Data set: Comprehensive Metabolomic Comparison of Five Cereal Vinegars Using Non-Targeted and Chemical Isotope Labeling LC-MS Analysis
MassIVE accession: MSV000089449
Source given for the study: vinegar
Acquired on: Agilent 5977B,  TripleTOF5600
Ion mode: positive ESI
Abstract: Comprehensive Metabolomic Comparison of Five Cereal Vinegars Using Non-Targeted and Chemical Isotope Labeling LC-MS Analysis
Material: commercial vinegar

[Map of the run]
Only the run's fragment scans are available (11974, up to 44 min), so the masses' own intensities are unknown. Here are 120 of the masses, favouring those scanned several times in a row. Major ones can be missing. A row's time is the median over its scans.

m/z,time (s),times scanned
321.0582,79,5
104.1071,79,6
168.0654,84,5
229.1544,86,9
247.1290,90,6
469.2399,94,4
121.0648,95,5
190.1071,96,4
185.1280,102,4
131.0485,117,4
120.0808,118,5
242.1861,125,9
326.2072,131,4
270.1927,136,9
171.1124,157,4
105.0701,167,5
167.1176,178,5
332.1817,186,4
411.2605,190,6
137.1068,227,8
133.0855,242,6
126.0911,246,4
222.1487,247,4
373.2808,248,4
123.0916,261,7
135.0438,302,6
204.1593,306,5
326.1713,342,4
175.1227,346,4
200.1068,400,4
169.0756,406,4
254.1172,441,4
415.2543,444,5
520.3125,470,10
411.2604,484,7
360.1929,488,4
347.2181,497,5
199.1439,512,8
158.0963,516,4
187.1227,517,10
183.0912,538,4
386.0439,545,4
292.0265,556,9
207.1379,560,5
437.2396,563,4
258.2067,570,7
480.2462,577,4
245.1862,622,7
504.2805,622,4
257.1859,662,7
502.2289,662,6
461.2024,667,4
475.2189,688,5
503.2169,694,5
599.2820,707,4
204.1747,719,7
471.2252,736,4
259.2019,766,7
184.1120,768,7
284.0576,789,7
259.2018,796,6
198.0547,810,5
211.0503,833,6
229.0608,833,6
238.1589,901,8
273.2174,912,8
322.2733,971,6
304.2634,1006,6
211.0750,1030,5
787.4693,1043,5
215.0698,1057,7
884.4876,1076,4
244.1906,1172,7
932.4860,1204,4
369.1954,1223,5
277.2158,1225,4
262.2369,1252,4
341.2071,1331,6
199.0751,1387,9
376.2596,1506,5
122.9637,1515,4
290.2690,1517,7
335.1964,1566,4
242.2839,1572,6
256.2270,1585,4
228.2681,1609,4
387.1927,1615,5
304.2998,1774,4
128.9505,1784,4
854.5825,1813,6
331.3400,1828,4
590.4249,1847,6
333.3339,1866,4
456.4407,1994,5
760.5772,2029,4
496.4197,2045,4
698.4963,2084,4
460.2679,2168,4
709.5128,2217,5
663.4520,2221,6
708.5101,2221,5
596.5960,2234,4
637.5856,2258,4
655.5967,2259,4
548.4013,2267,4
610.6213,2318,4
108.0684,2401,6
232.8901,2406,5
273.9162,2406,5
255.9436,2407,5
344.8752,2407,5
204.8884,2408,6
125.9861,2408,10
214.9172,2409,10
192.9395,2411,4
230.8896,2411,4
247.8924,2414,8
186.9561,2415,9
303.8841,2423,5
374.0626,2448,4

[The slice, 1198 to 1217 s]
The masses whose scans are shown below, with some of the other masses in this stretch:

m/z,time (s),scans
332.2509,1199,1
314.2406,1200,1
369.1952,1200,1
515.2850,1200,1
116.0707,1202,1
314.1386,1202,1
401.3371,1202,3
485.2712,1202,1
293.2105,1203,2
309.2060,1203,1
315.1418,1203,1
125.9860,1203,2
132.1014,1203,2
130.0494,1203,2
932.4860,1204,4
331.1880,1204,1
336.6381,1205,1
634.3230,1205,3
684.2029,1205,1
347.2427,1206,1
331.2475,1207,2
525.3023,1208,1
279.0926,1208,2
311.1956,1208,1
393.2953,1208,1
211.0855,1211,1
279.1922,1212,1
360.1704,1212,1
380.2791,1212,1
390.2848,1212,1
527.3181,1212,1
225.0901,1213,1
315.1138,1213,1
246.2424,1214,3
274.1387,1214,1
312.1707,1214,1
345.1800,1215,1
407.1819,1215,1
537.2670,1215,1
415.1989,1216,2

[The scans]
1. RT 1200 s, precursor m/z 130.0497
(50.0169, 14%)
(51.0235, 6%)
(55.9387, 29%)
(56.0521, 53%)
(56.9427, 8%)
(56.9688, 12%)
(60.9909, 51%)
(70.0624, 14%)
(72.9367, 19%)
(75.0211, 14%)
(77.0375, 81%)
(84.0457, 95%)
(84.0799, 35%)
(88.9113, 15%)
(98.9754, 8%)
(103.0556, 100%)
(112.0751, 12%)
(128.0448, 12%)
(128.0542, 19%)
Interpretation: Ion formula C5H8NO3+; adduct and structure open.

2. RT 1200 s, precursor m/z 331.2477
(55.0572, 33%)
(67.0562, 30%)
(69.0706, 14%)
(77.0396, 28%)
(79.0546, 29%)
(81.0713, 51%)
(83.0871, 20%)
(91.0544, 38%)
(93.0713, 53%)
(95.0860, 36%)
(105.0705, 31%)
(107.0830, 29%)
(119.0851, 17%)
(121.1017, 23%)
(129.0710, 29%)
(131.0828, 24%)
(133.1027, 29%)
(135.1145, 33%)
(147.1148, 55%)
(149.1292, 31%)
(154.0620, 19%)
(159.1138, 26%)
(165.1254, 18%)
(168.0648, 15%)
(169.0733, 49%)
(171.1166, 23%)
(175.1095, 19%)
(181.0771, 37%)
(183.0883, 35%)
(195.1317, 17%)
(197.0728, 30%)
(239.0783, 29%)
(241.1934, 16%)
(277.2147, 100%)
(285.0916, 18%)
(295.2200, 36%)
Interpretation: Best ion formula, uncertain: C18H35O5+. Some main peaks are unassigned, so the spectrum may be mixed.

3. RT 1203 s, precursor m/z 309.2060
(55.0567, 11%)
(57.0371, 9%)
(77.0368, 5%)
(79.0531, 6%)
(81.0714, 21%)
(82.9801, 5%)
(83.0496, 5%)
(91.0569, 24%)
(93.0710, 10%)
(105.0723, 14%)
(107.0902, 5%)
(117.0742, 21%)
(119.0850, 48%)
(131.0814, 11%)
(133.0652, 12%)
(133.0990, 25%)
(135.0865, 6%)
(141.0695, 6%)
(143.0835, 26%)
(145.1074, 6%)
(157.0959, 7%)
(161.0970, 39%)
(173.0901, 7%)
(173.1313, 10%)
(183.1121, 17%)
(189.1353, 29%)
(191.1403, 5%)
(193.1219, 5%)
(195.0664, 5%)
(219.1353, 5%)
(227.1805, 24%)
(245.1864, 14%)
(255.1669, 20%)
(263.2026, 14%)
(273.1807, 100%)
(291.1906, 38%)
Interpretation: Ion formula C18H29O4+; adduct and structure open. Some main peaks are unassigned, so the spectrum may be mixed.

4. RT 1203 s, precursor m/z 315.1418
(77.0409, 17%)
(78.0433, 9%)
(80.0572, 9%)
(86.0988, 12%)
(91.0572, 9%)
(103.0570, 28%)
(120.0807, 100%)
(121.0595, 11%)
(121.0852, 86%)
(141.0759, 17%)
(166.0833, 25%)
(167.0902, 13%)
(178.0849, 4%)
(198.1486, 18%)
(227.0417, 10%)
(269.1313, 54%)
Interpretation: By mass alone: 121.0852 C5H13O3+, 120.0807 C8H10N+. Possible markers: 120.0807 (phenylalanine immonium).

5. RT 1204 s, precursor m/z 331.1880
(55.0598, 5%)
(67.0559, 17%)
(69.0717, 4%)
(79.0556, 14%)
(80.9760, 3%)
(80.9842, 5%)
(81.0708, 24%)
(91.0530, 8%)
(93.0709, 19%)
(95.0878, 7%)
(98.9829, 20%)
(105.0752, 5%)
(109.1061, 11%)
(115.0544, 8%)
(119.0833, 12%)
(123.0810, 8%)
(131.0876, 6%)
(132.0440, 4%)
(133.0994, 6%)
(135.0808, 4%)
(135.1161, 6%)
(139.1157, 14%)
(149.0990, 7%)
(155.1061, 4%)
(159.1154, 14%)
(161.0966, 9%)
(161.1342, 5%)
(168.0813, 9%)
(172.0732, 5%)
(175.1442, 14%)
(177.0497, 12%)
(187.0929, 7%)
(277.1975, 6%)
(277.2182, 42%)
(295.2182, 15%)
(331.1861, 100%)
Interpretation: Ion formula C18H28NaO4+; adduct and structure open. This ion alone may not settle the call.

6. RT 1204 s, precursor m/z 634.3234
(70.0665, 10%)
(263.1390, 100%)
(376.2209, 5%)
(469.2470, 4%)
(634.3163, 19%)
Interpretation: Best ion formula, uncertain: C34H44N5O7+.
Peak assignments:
  m/z 263.1390 C14H19N2O3+
  m/z 376.2209 C15H30N5O6+

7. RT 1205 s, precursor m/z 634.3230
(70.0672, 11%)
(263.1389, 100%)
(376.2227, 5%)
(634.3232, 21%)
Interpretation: Best ion formula, uncertain: C34H44N5O7+.
Peak assignments:
  m/z 263.1389 C14H19N2O3+
  m/z 376.2227 C20H30N3O4+
  m/z 634.3232 precursor

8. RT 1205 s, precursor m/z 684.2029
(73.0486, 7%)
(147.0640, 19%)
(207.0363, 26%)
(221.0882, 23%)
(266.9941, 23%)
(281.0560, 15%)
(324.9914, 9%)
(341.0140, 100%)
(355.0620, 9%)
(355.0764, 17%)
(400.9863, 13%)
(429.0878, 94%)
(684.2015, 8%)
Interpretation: Reads as siloxane background ion.

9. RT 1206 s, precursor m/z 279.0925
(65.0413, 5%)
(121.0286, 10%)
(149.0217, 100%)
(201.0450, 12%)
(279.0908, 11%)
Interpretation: Ion formula C18H16OP+; adduct and structure open. A better scan would help confirm this. Some main peaks are unassigned, so the spectrum may be mixed.

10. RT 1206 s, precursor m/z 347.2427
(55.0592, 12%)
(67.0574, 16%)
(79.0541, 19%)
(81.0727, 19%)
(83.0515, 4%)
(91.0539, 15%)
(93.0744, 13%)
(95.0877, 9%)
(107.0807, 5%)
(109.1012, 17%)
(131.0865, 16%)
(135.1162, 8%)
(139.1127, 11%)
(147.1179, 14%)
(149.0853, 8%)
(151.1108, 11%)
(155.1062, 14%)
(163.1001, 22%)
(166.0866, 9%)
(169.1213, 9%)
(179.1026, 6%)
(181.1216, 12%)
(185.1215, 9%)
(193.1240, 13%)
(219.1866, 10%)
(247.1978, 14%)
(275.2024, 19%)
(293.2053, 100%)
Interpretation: Best ion formula, uncertain: C18H35O6+. The call may need more than this one scan.

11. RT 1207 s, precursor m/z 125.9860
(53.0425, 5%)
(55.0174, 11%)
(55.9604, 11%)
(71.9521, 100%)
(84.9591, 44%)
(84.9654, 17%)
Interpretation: Reads as inorganic or metal-containing ion.

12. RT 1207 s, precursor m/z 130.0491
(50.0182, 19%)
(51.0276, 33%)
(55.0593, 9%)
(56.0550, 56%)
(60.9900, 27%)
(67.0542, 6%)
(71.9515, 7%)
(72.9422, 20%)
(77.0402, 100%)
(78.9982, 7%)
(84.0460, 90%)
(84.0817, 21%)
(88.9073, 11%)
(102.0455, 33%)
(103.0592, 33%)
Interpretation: Ion formula C5H8NO3+; adduct and structure open. Some main peaks are unassigned, so the spectrum may be mixed.

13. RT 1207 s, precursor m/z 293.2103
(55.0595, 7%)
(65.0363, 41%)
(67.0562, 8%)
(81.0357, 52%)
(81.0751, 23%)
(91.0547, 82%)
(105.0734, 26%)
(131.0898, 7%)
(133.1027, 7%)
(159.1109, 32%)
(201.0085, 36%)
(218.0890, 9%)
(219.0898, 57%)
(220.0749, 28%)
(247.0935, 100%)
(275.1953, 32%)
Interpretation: Best ion formula, uncertain: C18H29O3+. A better scan would help confirm this. Some main peaks are unassigned, so the spectrum may be mixed.

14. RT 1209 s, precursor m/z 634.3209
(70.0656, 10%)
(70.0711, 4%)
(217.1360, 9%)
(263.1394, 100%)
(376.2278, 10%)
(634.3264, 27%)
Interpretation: Best ion formula, uncertain: C34H44N5O7+.
Peak assignments:
  m/z 70.0656 C4H8N+
  m/z 263.1394 C14H19N2O3+
  m/z 376.2278 C25H30NO2+
  m/z 634.3264 precursor

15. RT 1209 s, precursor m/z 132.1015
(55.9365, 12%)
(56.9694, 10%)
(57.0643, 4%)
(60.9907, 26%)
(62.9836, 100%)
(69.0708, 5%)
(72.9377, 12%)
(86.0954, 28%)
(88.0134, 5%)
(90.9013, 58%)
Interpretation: Ion formula C6H14NO2+; adduct and structure open. Some main peaks are unassigned, so the spectrum may be mixed.

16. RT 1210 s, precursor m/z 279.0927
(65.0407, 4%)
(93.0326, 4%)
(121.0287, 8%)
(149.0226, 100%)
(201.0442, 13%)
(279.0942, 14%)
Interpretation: Ion formula C18H16OP+; adduct and structure open. Some main peaks are unassigned, so the spectrum may be mixed.

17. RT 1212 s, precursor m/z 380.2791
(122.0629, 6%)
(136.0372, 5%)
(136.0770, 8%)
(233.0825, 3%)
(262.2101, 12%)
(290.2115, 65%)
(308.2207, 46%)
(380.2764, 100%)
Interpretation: Formula candidates: C22H38NO4+ 0.71. Under C22H38NO4+: fragment formulas: 308.2207 C18H30NO3+, 290.2115 C18H28NO2+, 136.0770 C8H10NO+.

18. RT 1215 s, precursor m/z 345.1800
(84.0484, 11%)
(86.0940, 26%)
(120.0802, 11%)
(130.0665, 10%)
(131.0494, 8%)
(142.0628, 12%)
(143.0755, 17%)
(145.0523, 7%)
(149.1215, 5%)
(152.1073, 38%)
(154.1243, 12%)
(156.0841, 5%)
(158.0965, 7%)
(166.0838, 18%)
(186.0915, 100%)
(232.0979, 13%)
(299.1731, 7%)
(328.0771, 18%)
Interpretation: C19H25N2O4+; most likely C19H24N2O4 as [M+H]+. No structure assigned.
Peak assignments:
  m/z 120.0802 C8H10N+
  m/z 131.0494 C9H7O+
  m/z 152.1073 C9H14NO+
  m/z 158.0965 C11H12N+
  m/z 186.0915 C12H12NO+
  m/z 232.0979 C13H14NO3+

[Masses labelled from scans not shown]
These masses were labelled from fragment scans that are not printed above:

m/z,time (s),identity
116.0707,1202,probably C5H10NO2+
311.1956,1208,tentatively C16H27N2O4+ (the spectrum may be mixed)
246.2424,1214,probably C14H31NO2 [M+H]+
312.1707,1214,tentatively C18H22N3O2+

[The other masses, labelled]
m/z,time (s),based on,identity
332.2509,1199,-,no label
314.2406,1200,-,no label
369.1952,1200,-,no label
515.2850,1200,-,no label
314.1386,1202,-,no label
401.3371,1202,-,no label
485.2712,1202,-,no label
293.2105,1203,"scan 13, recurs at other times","tentatively C18H29O3+ (the spectrum may be mixed) (perhaps background, or a peak's tail)"
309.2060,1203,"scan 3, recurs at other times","probably C18H29O4+ (the spectrum may be mixed) (perhaps background, or a peak's tail)"
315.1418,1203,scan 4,no label
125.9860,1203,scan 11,probably an inorganic or metal-containing ion
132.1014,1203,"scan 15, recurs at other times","probably C6H14NO2+ (the spectrum may be mixed) (perhaps background, or a peak's tail)"
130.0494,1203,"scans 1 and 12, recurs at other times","probably C5H8NO3+ (perhaps background, or a peak's tail)"
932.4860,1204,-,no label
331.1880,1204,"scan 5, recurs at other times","probably C18H28NaO4+ (perhaps background, or a peak's tail)"
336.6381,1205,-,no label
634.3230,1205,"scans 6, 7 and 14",tentatively C34H44N5O7+
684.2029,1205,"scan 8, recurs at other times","probably a siloxane background ion (perhaps background, or a peak's tail)"
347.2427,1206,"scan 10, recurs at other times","tentatively C18H35O6+ (perhaps background, or a peak's tail)"
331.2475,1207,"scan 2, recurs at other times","tentatively C18H35O5+ (the spectrum may be mixed) (perhaps background, or a peak's tail)"
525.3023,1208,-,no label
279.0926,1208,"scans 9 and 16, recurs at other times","probably C18H16OP+ (the spectrum may be mixed) (perhaps background, or a peak's tail)"
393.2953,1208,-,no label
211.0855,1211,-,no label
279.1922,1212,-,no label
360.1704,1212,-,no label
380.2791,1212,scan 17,no label
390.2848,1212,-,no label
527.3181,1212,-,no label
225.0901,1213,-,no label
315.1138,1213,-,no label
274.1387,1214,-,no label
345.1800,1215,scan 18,probably C19H24N2O4 [M+H]+
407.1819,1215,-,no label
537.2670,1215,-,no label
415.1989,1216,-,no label